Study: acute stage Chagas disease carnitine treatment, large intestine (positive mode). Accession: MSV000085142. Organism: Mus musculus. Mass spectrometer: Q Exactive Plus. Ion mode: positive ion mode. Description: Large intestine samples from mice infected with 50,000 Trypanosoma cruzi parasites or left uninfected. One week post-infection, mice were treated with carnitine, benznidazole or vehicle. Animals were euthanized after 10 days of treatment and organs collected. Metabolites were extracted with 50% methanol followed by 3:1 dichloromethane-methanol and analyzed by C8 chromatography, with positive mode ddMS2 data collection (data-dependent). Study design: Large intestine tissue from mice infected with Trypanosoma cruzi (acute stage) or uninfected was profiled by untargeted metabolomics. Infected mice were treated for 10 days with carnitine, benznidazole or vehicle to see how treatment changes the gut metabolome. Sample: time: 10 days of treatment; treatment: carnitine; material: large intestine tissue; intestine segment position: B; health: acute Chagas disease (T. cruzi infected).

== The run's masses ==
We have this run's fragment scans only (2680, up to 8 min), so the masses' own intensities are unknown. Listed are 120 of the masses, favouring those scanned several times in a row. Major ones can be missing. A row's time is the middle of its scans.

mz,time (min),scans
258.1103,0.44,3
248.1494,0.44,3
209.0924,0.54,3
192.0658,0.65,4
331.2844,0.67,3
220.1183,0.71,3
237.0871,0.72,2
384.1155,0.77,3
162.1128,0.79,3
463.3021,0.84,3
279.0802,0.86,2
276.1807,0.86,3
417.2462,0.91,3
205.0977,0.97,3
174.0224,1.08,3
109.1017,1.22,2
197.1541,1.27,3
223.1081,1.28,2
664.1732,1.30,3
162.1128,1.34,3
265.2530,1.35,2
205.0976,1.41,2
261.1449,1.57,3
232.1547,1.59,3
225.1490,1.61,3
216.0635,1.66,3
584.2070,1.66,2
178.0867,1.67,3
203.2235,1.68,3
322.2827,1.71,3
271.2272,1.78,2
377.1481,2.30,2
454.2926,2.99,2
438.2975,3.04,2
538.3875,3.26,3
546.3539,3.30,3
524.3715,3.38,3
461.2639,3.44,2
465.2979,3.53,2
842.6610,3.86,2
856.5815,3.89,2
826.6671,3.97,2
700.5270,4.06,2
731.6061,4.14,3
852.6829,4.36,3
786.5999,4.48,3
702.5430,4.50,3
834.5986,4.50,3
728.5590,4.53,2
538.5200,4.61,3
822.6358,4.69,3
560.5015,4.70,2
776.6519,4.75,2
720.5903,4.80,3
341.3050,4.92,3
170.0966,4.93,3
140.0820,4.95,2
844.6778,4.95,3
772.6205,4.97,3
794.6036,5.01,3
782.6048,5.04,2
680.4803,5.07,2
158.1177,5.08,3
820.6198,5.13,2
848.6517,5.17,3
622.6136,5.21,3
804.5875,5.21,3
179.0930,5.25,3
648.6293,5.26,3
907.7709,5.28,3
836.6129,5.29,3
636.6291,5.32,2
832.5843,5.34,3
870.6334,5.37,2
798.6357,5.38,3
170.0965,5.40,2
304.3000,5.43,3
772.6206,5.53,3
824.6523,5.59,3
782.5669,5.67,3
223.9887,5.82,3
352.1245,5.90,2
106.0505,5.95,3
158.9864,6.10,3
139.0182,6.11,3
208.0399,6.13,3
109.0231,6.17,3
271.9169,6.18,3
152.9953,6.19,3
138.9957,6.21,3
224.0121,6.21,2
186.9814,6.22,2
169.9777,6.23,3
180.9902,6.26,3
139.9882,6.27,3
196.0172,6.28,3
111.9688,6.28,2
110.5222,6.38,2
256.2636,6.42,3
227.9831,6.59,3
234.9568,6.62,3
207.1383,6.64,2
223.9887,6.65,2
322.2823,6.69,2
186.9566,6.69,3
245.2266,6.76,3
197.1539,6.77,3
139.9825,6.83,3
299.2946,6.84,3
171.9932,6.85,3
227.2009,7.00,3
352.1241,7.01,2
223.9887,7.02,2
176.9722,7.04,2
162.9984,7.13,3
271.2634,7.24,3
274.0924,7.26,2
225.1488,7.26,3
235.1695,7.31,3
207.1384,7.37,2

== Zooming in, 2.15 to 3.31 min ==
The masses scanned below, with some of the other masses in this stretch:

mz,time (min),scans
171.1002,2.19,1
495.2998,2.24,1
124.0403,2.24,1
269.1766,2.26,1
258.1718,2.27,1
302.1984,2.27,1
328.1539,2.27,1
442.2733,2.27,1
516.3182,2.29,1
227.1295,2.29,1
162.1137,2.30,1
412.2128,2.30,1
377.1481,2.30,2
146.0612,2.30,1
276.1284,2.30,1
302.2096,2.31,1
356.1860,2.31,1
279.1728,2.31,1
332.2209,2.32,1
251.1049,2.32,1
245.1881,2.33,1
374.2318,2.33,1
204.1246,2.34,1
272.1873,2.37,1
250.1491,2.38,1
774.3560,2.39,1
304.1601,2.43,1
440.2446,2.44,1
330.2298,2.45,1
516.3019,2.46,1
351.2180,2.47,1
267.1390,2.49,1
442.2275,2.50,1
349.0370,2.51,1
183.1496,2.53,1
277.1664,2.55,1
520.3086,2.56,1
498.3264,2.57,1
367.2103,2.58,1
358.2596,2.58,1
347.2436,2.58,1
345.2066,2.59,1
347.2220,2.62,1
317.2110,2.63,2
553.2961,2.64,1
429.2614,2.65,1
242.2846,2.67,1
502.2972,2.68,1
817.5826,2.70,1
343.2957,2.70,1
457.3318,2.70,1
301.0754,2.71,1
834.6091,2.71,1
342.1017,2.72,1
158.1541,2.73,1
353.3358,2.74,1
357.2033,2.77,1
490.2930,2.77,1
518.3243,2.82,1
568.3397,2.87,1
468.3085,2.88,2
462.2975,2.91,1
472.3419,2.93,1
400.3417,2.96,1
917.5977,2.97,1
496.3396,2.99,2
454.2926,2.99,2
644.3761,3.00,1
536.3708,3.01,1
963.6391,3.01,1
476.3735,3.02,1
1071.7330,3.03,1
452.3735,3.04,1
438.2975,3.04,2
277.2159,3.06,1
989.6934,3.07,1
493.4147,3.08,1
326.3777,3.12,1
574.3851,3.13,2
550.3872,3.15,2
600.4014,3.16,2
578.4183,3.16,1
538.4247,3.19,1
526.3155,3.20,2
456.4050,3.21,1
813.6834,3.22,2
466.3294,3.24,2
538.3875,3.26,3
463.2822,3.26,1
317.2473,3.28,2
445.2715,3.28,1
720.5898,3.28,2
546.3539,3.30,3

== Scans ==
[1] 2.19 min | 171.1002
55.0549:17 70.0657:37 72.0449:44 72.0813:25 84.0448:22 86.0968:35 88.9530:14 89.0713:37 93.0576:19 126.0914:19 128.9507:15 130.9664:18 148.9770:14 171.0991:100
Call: Unassigned.

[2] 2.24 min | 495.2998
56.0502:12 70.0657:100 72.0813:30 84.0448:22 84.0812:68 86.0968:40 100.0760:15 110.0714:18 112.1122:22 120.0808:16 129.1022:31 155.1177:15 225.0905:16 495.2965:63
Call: C28H39N4O4+; most likely C28H38N4O4 as [M+H]+. No structure assigned. (p = 0.78).
Peaks: m/z 495.2965 C28H39N4O4+ precursor | m/z 225.0905 C15H13O2+ | m/z 155.1177 C8H15N2O+ | m/z 129.1022 C6H13N2O+ | m/z 120.0808 C8H10N+ | m/z 112.1122 C7H14N+ | m/z 110.0714 C5H8N3+ | m/z 100.0760 C5H10NO+ | m/z 86.0968 C5H12N+ | m/z 84.0812 C5H10N+ | m/z 84.0448 C4H6NO+ | m/z 72.0813 C4H10N+ | m/z 70.0657 C4H8N+ | m/z 56.0502 C3H6N+
Possible structures for C28H38N4O4 [M+H]+ (probability): O=C1CC2NCCCNCCCCN(CCCN1)C(=O)CCc1ccc(O)c(c1)Oc1ccc2cc1 (in silico), p=0.17 | something else, p=0.83

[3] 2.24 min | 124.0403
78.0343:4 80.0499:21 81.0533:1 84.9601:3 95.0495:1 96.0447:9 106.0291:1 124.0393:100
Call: Likely nicotinic acid, O=C(O)c1cccnc1 or a close isomer (C6H5NO2, [M+H]+). (p = 0.70). Class: Pyridines and derivatives.
Peaks: m/z 124.0393 C6H6NO2+ precursor | m/z 106.0291 C6H4NO+ | m/z 96.0447 C5H6NO+ | m/z 80.0499 C5H6N+ | m/z 78.0343 C5H4N+
Possible structures for C6H5NO2 [M+H]+ (probability): nicotinic acid, O=C(O)c1cccnc1, p=0.45 | something else, p=0.55

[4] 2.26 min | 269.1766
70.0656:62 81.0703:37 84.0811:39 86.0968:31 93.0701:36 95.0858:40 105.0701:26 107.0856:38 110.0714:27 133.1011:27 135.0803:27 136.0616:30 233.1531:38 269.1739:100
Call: Fragments with one fitting formula: 133.1011 C10H13+, 110.0714 C5H8N3+, 107.0856 C8H11+, 105.0701 C8H9+, 95.0858 C7H11+, 93.0701 C7H9+, 86.0968 C5H12N+, 84.0811 C5H10N+, 81.0703 C6H9+, 70.0656 C4H8N+. Tentative formulas, best first: C16H21N4+, score 0.24.

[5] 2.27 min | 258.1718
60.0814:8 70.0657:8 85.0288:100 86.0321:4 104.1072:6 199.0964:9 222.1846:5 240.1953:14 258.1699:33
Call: Ion formula C13H24NO4+; adduct and structure open. (p = 1.00). Class: Fatty Acyls.
Peaks: m/z 258.1699 C13H24NO4+ precursor | m/z 199.0964 C10H15O4+ | m/z 104.1072 C5H14NO+ | m/z 85.0288 C4H5O2+ | m/z 70.0657 C4H8N+ | m/z 60.0814 C3H10N+

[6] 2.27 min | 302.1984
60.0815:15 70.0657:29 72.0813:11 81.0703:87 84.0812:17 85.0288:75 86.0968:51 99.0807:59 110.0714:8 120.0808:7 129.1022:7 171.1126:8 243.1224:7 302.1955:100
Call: C15H28NO5+; most likely C15H27NO5 as [M+H]+. No structure assigned. (p = 0.75).
Peaks: m/z 302.1955 C15H28NO5+ precursor | m/z 243.1224 C12H19O5+ | m/z 120.0808 C8H10N+ | m/z 99.0807 C6H11O+ | m/z 86.0968 C5H12N+ | m/z 85.0288 C4H5O2+ | m/z 84.0812 C5H10N+ | m/z 81.0703 C6H9+ | m/z 72.0813 C4H10N+ | m/z 70.0657 C4H8N+ | m/z 60.0815 C3H10N+
Possible structures for C15H27NO5 [M+H]+ (probability): CC1CCCC(CC(=O)OC(CC(=O)[O-])C[N+](C)(C)C)O1 (in silico), p=0.12 | something else, p=0.88

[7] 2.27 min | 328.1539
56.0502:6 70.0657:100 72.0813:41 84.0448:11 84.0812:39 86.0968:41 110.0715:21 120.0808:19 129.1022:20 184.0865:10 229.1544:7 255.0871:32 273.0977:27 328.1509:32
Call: Fragments with one fitting formula: 120.0808 C8H10N+, 86.0968 C5H12N+, 84.0812 C5H10N+, 84.0448 C4H6NO+, 72.0813 C4H10N+, 70.0657 C4H8N+, 56.0502 C3H6N+.

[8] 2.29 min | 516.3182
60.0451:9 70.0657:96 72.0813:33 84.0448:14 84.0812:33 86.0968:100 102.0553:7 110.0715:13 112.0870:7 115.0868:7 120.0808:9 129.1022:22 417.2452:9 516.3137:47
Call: Fragments with one fitting formula: 120.0808 C8H10N+, 115.0868 C5H11N2O+, 112.0870 C5H10N3+, 102.0553 C4H8NO2+, 86.0968 C5H12N+, 84.0812 C5H10N+, 84.0448 C4H6NO+, 72.0813 C4H10N+, 70.0657 C4H8N+, 60.0451 C2H6NO+. Tentative formulas, best first: C27H42N5O5+, score 0.10.

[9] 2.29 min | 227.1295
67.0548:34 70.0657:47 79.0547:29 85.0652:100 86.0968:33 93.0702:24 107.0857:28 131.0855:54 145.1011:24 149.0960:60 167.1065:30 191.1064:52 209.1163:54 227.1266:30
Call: Fragments with one fitting formula: 107.0857 C8H11+, 93.0702 C7H9+, 86.0968 C5H12N+, 85.0652 C5H9O+, 79.0547 C6H7+, 70.0657 C4H8N+, 67.0548 C5H7+.

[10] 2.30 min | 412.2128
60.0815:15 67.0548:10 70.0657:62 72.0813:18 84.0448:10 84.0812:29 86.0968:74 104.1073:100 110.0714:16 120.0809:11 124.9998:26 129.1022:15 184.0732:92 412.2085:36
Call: Best ion formula, uncertain: C17H35NO8P+. (p = 0.53).
Peaks: m/z 412.2085 C17H35NO8P+ precursor | m/z 184.0732 C5H15NO4P+ | m/z 124.9998 C2H6O4P+ | m/z 120.0809 C8H10N+ | m/z 104.1073 C5H14NO+ | m/z 86.0968 C5H12N+ | m/z 84.0812 C5H10N+ | m/z 84.0448 C4H6NO+ | m/z 72.0813 C4H10N+ | m/z 70.0657 C4H8N+ | m/z 67.0548 C5H7+ | m/z 60.0815 C3H10N+

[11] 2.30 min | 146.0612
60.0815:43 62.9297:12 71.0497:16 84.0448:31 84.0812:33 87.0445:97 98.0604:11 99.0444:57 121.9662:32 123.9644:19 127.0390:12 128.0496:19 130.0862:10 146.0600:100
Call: Best ion formula, uncertain: C9H8NO+. Much of the strong signal is not assigned to this ion.

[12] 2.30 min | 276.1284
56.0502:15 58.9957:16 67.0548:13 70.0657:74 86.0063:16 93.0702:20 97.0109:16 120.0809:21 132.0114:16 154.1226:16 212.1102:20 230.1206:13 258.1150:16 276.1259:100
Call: Tentatively 2-(7-carboxyheptyl)-1,3-thiazolidine-4-carboxylic acid, O=C(O)CCCCCCCC1NC(C(=O)O)CS1 (C12H21NO4S, [M+H]+). (p = 0.69).
Peaks: m/z 276.1259 C12H22NO4S+ precursor | m/z 258.1150 C12H20NO3S+ | m/z 230.1206 C11H20NO2S+ | m/z 212.1102 C11H18NOS+ | m/z 154.1226 C9H16NO+ | m/z 132.0114 C4H6NO2S+ | m/z 120.0809 C8H10N+ | m/z 97.0109 C5H5S+ | m/z 93.0702 C7H9+ | m/z 86.0063 C3H4NS+ | m/z 70.0657 C4H8N+ | m/z 67.0548 C5H7+ | m/z 58.9957 C2H3S+ | m/z 56.0502 C3H6N+
Possible structures for C12H21NO4S [M+H]+ (probability): 2-(7-carboxyheptyl)-1,3-thiazolidine-4-carboxylic acid, O=C(O)CCCCCCCC1NC(C(=O)O)CS1, p=0.69 | something else, p=0.31

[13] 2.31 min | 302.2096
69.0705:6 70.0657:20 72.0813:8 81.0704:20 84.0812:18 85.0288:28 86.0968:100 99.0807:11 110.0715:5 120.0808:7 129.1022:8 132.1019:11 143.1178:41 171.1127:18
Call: Best ion formula, uncertain: C14H28N3O4+. A better scan would help confirm this. (p = 0.57).
Peaks: m/z 171.1127 C8H15N2O2+ | m/z 143.1178 C7H15N2O+ | m/z 132.1019 C6H14NO2+ | m/z 129.1022 C6H13N2O+ | m/z 120.0808 C8H10N+ | m/z 110.0715 C5H8N3+ | m/z 99.0807 C6H11O+ | m/z 86.0968 C5H12N+ | m/z 85.0288 C4H5O2+ | m/z 84.0812 C5H10N+ | m/z 81.0704 C6H9+ | m/z 72.0813 C4H10N+ | m/z 70.0657 C4H8N+ | m/z 69.0705 C5H9+

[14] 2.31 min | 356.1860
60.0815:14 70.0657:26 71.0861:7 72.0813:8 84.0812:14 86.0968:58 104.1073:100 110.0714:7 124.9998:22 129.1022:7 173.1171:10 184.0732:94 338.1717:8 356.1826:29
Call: Fragments with one fitting formula: 110.0714 C5H8N3+, 104.1073 C5H14NO+, 86.0968 C5H12N+, 84.0812 C5H10N+, 72.0813 C4H10N+, 71.0861 C5H11+, 70.0657 C4H8N+, 60.0815 C3H10N+.

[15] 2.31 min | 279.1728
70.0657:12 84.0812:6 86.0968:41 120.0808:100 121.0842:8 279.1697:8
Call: Fragments with one fitting formula: 86.0968 C5H12N+, 84.0812 C5H10N+, 70.0657 C4H8N+. Tentative formulas, best first: C12H27N2O3S+, score 0.12. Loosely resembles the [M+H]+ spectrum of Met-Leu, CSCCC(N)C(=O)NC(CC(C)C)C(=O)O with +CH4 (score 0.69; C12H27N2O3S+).

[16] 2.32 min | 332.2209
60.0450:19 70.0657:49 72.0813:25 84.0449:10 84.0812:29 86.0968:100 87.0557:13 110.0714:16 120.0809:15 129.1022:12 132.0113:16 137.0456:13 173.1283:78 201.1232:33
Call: Fragments with one fitting formula: 120.0809 C8H10N+, 110.0714 C5H8N3+, 87.0557 C3H7N2O+, 86.0968 C5H12N+, 84.0812 C5H10N+, 84.0449 C4H6NO+, 72.0813 C4H10N+, 70.0657 C4H8N+, 60.0450 C2H6NO+.

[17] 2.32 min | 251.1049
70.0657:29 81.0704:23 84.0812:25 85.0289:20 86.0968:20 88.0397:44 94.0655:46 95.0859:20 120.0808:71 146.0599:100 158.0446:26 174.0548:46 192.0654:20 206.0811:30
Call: Fragments with one fitting formula: 120.0808 C8H10N+, 95.0859 C7H11+, 94.0655 C6H8N+, 88.0397 C3H6NO2+, 86.0968 C5H12N+, 85.0289 C4H5O2+, 84.0812 C5H10N+, 81.0704 C6H9+, 70.0657 C4H8N+.

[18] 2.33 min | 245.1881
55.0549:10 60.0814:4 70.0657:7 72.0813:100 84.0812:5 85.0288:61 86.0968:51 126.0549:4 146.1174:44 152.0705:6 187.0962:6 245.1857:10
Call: C12H25N2O3+; most likely C12H24N2O3 as [M+H]+. No structure assigned. (p = 0.84). Class: Carboxylic acids and derivatives.
Peaks: m/z 245.1857 C12H25N2O3+ precursor | m/z 146.1174 C7H16NO2+ | m/z 126.0549 C6H8NO2+ | m/z 86.0968 C5H12N+ | m/z 85.0288 C4H5O2+ | m/z 84.0812 C5H10N+ | m/z 72.0813 C4H10N+ | m/z 70.0657 C4H8N+ | m/z 60.0814 C3H10N+ | m/z 55.0549 C4H7+

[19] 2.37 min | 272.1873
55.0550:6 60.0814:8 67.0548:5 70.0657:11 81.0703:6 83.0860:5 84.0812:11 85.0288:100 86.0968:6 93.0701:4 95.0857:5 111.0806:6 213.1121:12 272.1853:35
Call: Level 3: CAR 7:1 | C14H25NO4 | [M+H]+.
Peaks: m/z 272.1853 C14H26NO4+ precursor | m/z 213.1121 C11H17O4+ | m/z 111.0806 C7H11O+ | m/z 95.0857 C7H11+ | m/z 93.0701 C7H9+ | m/z 86.0968 C5H12N+ | m/z 85.0288 C4H5O2+ | m/z 84.0812 C5H10N+ | m/z 83.0860 C6H11+ | m/z 81.0703 C6H9+ | m/z 70.0657 C4H8N+ | m/z 67.0548 C5H7+ | m/z 60.0814 C3H10N+ | m/z 55.0550 C4H7+

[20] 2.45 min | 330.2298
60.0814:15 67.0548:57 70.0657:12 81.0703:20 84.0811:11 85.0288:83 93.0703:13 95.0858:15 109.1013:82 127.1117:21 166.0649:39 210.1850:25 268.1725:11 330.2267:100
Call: Ion formula C17H32NO5+; adduct and structure open. (p = 0.91).
Peaks: m/z 330.2267 C17H32NO5+ precursor | m/z 210.1850 C13H24NO+ | m/z 127.1117 C8H15O+ | m/z 109.1013 C8H13+ | m/z 95.0858 C7H11+ | m/z 93.0703 C7H9+ | m/z 85.0288 C4H5O2+ | m/z 84.0811 C5H10N+ | m/z 81.0703 C6H9+ | m/z 70.0657 C4H8N+ | m/z 67.0548 C5H7+ | m/z 60.0814 C3H10N+

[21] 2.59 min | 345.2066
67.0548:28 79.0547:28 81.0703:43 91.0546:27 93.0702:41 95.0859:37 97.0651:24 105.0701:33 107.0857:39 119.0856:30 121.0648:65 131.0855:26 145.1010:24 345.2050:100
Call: Ion formula C21H29O4+; adduct and structure open. (p = 1.00). Class: Steroids and steroid derivatives.
Peaks: m/z 345.2050 C21H29O4+ precursor | m/z 145.1010 C11H13+ | m/z 131.0855 C10H11+ | m/z 121.0648 C8H9O+ | m/z 119.0856 C9H11+ | m/z 107.0857 C8H11+ | m/z 105.0701 C8H9+ | m/z 97.0651 C6H9O+ | m/z 95.0859 C7H11+ | m/z 93.0702 C7H9+ | m/z 91.0546 C7H7+ | m/z 81.0703 C6H9+ | m/z 79.0547 C6H7+ | m/z 67.0548 C5H7+
Possible structures (probability): 21-hydroxypregn-4-ene-3,11,20-trione, CC12CCC(=O)C=C1CCC1C2C(=O)CC2(C)C(C(=O)CO)CCC12 as [M+H]+, p=0.41 | COC(=O)C1CCC2C3CCC4=CC(=O)CCC4(C)C3C(=O)CC12C as [M+H]+, p=0.07 | 18-Deoxyaldosterone, CC12CCC(=O)C=C1CCC1C2C2CC3(CO2)C(C(=O)CO)CCC13 as [M+H]+, p=0.05 | O=C1C=C2CCC3C(CCC4(CO)C(C(=O)CO)CCC34)C2(CO)CC1 as [M+H-H2O]+, p=0.03 | Formebolone, CC12C=C(C=O)C(=O)C=C1CCC1C2C(O)CC2(C)C1CCC2(C)O as [M+H]+, p=0.03 | something else, p=0.41

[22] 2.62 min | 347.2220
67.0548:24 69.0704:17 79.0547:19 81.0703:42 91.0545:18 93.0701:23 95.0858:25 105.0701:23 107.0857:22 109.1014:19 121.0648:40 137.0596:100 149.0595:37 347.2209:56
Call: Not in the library, but it fragments like Trestolone (CC1CC2=CC(=O)CCC2C2CCC3(C)C(O)CCC3C12) offset by +58.0055 = +C2H2O2. Formula C21H30O4, [M+H]+. Treat the relationship as a lead only.
Peaks: m/z 347.2209 C21H31O4+ precursor | m/z 149.0595 C9H9O2+ | m/z 137.0596 C8H9O2+ | m/z 121.0648 C8H9O+ | m/z 109.1014 C8H13+ | m/z 107.0857 C8H11+ | m/z 105.0701 C8H9+ | m/z 95.0858 C7H11+ | m/z 93.0701 C7H9+ | m/z 91.0545 C7H7+ | m/z 81.0703 C6H9+ | m/z 79.0547 C6H7+ | m/z 69.0704 C5H9+ | m/z 67.0548 C5H7+

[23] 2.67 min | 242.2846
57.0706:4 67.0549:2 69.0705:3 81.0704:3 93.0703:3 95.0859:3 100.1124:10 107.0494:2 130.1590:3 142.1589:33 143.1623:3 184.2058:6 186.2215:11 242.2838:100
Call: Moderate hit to Tetrabutylammonium, CCCC[N+](CCCC)(CCCC)CCCC; C16H36N as [M]+. The formula is firmer than the structure. Compound class: Organonitrogen compounds.
Peaks: m/z 242.2838 C16H36N+ precursor | m/z 186.2215 C12H28N+ | m/z 184.2058 C12H26N+ | m/z 142.1589 C9H20N+ | m/z 130.1590 C8H20N+ | m/z 100.1124 C6H14N+

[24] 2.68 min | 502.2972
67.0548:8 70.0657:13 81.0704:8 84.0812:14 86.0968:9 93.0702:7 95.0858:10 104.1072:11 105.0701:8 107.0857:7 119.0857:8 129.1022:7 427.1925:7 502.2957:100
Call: Ion formula C27H45NNaO4S+; adduct and structure open. (p = 0.94). Class: Steroids and steroid derivatives. This ion alone may not settle the call.
Peaks: m/z 502.2957 C27H45NNaO4S+ precursor | m/z 119.0857 C9H11+ | m/z 107.0857 C8H11+ | m/z 105.0701 C8H9+ | m/z 104.1072 C5H14NO+ | m/z 95.0858 C7H11+ | m/z 93.0702 C7H9+ | m/z 86.0968 C5H12N+ | m/z 84.0812 C5H10N+ | m/z 81.0704 C6H9+ | m/z 70.0657 C4H8N+ | m/z 67.0548 C5H7+

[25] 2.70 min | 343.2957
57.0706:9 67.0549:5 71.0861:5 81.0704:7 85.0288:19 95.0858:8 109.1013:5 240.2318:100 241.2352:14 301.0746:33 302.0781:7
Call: [M]+ of C19H39N2O3: Lauramidopropyl betaine, CCCCCCCCCCCC(=O)NCCC[N+](C)(C)CC(=O)[O-], or an isomer much like it. (p = 0.91). Class: Carboxylic acids and derivatives.
Peaks: m/z 240.2318 C15H30NO+ | m/z 109.1013 C8H13+ | m/z 95.0858 C7H11+ | m/z 85.0288 C4H5O2+ | m/z 81.0704 C6H9+ | m/z 71.0861 C5H11+ | m/z 67.0549 C5H7+ | m/z 57.0706 C4H9+

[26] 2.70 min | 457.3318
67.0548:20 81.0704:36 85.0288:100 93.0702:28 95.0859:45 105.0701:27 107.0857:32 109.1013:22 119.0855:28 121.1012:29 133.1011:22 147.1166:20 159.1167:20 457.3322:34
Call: Ion formula C29H45O4+; adduct and structure open. (p = 1.00).
Peaks: m/z 457.3322 C29H45O4+ precursor | m/z 159.1167 C12H15+ | m/z 147.1166 C11H15+ | m/z 133.1011 C10H13+ | m/z 121.1012 C9H13+ | m/z 119.0855 C9H11+ | m/z 109.1013 C8H13+ | m/z 107.0857 C8H11+ | m/z 105.0701 C8H9+ | m/z 95.0859 C7H11+ | m/z 93.0702 C7H9+ | m/z 85.0288 C4H5O2+ | m/z 81.0704 C6H9+ | m/z 67.0548 C5H7+

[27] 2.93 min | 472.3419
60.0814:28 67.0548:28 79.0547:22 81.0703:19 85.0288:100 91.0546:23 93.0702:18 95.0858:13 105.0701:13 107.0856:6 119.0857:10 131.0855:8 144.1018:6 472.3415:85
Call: Ion formula C29H46NO4+; adduct and structure open. (p = 1.00). Class: Fatty Acyls.
Peaks: m/z 472.3415 C29H46NO4+ precursor | m/z 144.1018 C7H14NO2+ | m/z 131.0855 C10H11+ | m/z 119.0857 C9H11+ | m/z 107.0856 C8H11+ | m/z 105.0701 C8H9+ | m/z 95.0858 C7H11+ | m/z 93.0702 C7H9+ | m/z 91.0546 C7H7+ | m/z 85.0288 C4H5O2+ | m/z 81.0703 C6H9+ | m/z 79.0547 C6H7+ | m/z 67.0548 C5H7+ | m/z 60.0814 C3H10N+

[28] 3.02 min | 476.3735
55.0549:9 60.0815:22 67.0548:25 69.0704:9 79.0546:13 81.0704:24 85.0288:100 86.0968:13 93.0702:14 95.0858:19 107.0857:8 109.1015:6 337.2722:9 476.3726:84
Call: Ion formula C29H50NO4+; adduct and structure open. (p = 1.00). Class: Fatty Acyls.
Peaks: m/z 476.3726 C29H50NO4+ precursor | m/z 109.1015 C8H13+ | m/z 107.0857 C8H11+ | m/z 95.0858 C7H11+ | m/z 93.0702 C7H9+ | m/z 86.0968 C5H12N+ | m/z 85.0288 C4H5O2+ | m/z 81.0704 C6H9+ | m/z 79.0546 C6H7+ | m/z 69.0704 C5H9+ | m/z 67.0548 C5H7+ | m/z 60.0815 C3H10N+ | m/z 55.0549 C4H7+

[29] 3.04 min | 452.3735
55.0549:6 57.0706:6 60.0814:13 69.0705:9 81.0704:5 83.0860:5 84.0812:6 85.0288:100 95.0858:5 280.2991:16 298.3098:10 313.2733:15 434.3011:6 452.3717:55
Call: Ion formula C27H50NO4+; adduct and structure open. (p = 1.00). Class: Fatty Acyls.
Peaks: m/z 452.3717 C27H50NO4+ precursor | m/z 313.2733 C19H37O3+ | m/z 298.3098 C19H40NO+ | m/z 280.2991 C19H38N+ | m/z 95.0858 C7H11+ | m/z 85.0288 C4H5O2+ | m/z 84.0812 C5H10N+ | m/z 83.0860 C6H11+ | m/z 81.0704 C6H9+ | m/z 69.0705 C5H9+ | m/z 60.0814 C3H10N+ | m/z 57.0706 C4H9+ | m/z 55.0549 C4H7+

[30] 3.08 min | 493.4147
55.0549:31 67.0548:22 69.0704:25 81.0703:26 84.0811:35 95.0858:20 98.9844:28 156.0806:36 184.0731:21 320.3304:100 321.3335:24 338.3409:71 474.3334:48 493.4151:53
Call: Fragments with one fitting formula: 156.0806 C11H10N+, 95.0858 C7H11+, 84.0811 C5H10N+, 81.0703 C6H9+, 69.0704 C5H9+, 67.0548 C5H7+, 55.0549 C4H7+.

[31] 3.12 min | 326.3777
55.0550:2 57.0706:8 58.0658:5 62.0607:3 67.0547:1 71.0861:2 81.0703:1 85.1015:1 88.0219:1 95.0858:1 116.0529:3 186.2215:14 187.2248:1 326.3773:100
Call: [M]+ of C22H48N: Didecyl-dimethylammonium, CCCCCCCCCC[N+](C)(C)CCCCCCCCCC, or an isomer much like it. (p = 0.92). Class: Organonitrogen compounds.
Peaks: m/z 326.3773 C22H48N+ precursor | m/z 186.2215 C12H28N+ | m/z 85.1015 C6H13+ | m/z 71.0861 C5H11+ | m/z 58.0658 C3H8N+ | m/z 57.0706 C4H9+ | m/z 55.0550 C4H7+

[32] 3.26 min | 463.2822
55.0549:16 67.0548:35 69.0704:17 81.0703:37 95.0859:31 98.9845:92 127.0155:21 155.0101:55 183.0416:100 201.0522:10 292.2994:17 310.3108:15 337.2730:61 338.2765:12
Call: Tentatively CCCCCC=CCC=CCCCCCCCC(=O)OCC(O)COP(=O)(O)OCC or a related isomer (C23H43O7P, [M+H]+). (p = 0.61). Class: Glycerophospholipids.
Peaks: m/z 337.2730 C21H37O3+ | m/z 201.0522 C5H14O6P+ | m/z 183.0416 C5H12O5P+ | m/z 155.0101 C3H8O5P+ | m/z 127.0155 C2H8O4P+ | m/z 98.9845 H4O4P+ | m/z 95.0859 C7H11+ | m/z 81.0703 C6H9+ | m/z 69.0704 C5H9+ | m/z 67.0548 C5H7+ | m/z 55.0549 C4H7+

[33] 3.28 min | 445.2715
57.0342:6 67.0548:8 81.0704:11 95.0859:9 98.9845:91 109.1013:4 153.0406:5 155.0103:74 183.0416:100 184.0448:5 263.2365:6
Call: Appears at about the same time as scan 32, and the two masses fit one molecule, C23H43O7P, as [M+H]+ there and [M+H-H2O]+ here. That would make the ion C23H42O6P+.
Peaks: m/z 263.2365 C18H31O+ | m/z 183.0416 C5H12O5P+ | m/z 155.0103 C3H8O5P+ | m/z 109.1013 C8H13+ | m/z 98.9845 H4O4P+ | m/z 95.0859 C7H11+ | m/z 81.0704 C6H9+ | m/z 67.0548 C5H7+ | m/z 57.0342 C3H5O+

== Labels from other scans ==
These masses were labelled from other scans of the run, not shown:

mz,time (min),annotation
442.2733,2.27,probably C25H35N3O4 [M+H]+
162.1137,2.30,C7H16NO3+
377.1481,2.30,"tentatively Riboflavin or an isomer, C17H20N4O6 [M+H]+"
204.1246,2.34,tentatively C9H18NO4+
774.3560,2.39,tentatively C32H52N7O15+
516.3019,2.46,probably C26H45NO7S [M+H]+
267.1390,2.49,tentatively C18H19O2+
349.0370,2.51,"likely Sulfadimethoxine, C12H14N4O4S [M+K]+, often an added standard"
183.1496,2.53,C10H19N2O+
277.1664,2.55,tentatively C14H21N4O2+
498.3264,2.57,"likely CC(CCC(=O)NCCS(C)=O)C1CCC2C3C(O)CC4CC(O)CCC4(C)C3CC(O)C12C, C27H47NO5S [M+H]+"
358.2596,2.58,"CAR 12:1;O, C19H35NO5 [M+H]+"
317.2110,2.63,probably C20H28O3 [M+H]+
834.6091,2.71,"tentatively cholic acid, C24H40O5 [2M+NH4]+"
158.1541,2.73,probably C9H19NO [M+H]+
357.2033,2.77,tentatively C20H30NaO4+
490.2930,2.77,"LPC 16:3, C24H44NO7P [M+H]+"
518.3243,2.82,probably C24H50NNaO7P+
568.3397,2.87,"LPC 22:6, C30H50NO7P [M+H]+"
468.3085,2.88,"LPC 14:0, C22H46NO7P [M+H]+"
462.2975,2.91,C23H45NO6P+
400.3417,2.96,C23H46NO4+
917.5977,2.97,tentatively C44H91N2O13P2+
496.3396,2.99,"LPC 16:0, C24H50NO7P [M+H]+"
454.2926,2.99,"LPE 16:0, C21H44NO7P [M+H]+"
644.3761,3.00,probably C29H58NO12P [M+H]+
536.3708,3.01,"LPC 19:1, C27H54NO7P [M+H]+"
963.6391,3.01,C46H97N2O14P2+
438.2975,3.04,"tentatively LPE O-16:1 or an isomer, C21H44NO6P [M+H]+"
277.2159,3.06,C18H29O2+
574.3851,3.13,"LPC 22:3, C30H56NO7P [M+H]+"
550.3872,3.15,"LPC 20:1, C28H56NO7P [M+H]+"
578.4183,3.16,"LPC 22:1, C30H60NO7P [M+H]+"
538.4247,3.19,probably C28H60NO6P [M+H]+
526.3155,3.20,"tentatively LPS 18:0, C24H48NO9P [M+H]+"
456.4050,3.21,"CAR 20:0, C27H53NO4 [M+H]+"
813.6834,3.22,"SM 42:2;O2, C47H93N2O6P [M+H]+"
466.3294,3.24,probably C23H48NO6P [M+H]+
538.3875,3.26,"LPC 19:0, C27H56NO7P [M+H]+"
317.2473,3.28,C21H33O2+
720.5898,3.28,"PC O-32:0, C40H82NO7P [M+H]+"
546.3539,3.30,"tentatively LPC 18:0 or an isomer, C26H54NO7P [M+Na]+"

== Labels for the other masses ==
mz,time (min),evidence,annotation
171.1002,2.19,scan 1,unlabelled
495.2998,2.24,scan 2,probably C28H38N4O4 [M+H]+
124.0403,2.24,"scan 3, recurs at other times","likely nicotinic acid or an isomer, C6H5NO2 [M+H]+ (perhaps background, or a peak's tail)"
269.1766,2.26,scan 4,unlabelled
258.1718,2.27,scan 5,C13H24NO4+
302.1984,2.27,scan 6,probably C15H27NO5 [M+H]+
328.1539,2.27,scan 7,unlabelled
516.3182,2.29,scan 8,unlabelled
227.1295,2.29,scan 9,unlabelled
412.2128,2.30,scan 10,tentatively C17H35NO8P+
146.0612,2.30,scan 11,tentatively C9H8NO+ (the spectrum may be mixed)
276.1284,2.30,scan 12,"tentatively 2-(7-carboxyheptyl)-1,3-thiazolidine-4-carboxylic acid, C12H21NO4S [M+H]+"
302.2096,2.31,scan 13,tentatively C14H28N3O4+
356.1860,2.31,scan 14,unlabelled
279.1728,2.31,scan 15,unlabelled
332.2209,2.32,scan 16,unlabelled
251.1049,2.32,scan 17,unlabelled
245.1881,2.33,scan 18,probably C12H24N2O3 [M+H]+
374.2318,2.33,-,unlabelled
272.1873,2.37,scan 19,"CAR 7:1, C14H25NO4 [M+H]+"
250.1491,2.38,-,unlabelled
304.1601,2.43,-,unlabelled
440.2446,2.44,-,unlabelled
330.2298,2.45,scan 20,C17H32NO5+
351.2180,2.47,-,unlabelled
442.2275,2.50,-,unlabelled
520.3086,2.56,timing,probably [M+Na]+ of the molecule that gives 498.3264 (C27H47NO5S)
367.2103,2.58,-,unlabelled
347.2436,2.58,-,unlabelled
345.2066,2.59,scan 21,C21H29O4+
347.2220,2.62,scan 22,probably C21H30O4 [M+H]+
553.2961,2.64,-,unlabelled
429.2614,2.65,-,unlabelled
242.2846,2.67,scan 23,"tentatively Tetrabutylammonium or an isomer, C16H36N [M]+, usually a lab contaminant"
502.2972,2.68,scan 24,probably C27H45NNaO4S+
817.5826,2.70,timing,probably [2M+H]+ of the molecule that gives 834.6091 (tentatively cholic acid)
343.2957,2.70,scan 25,"Lauramidopropyl betaine or an isomer, C19H39N2O3 [M]+, usually a lab contaminant"
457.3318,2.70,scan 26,C29H45O4+
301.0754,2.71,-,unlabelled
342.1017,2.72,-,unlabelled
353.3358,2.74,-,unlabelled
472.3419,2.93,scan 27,C29H46NO4+
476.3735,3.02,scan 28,C29H50NO4+
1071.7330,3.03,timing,probably [2M+H]+ of the molecule that gives 536.3708 (LPC 19:1)
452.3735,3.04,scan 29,C27H50NO4+
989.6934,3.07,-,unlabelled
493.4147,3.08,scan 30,unlabelled
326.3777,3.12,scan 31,"Didecyl-dimethylammonium or an isomer, C22H48N [M]+, usually a lab contaminant"
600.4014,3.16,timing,probably [M+Na]+ of the molecule that gives 578.4183 (LPC 22:1)
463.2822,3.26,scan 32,"tentatively CCCCCC=CCC=CCCCCCCCC(=O)OCC(O)COP(=O)(O)OCC or an isomer, C23H43O7P [M+H]+"
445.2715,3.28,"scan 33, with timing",probably [M+H-H2O]+ of the molecule that gives 463.2822 (tentatively CCCCCC=CCC=CCCCCCCCC(=O)OCC(O)COP(=O)(O)OCC or an isomer)

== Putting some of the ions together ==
- At 2.57 min, 2 masses probably come from one molecule, likely CC(CCC(=O)NCCS(C)=O)C1CCC2C3C(O)CC4CC(O)CCC4(C)C3CC(O)C12C (C27H47NO5S): 498.3264 [M+H]+ and 520.3086 [M+Na]+.
- At 2.71 min, 2 masses probably come from one molecule, tentatively cholic acid (C24H40O5): 834.6091 [2M+NH4]+ and 817.5826 [2M+H]+.
- At 3.01 min, 2 masses probably come from one molecule, LPC 19:1 (C27H54NO7P): 536.3708 [M+H]+ and 1071.7330 [2M+H]+.
- At 3.16 min, 2 masses probably come from one molecule, LPC 22:1 (C30H60NO7P): 578.4183 [M+H]+ and 600.4014 [M+Na]+.
- At 3.26 min, 2 masses probably come from one molecule, tentatively CCCCCC=CCC=CCCCCCCCC(=O)OCC(O)COP(=O)(O)OCC or an isomer (C23H43O7P): 463.2822 [M+H]+ and 445.2715 [M+H-H2O]+.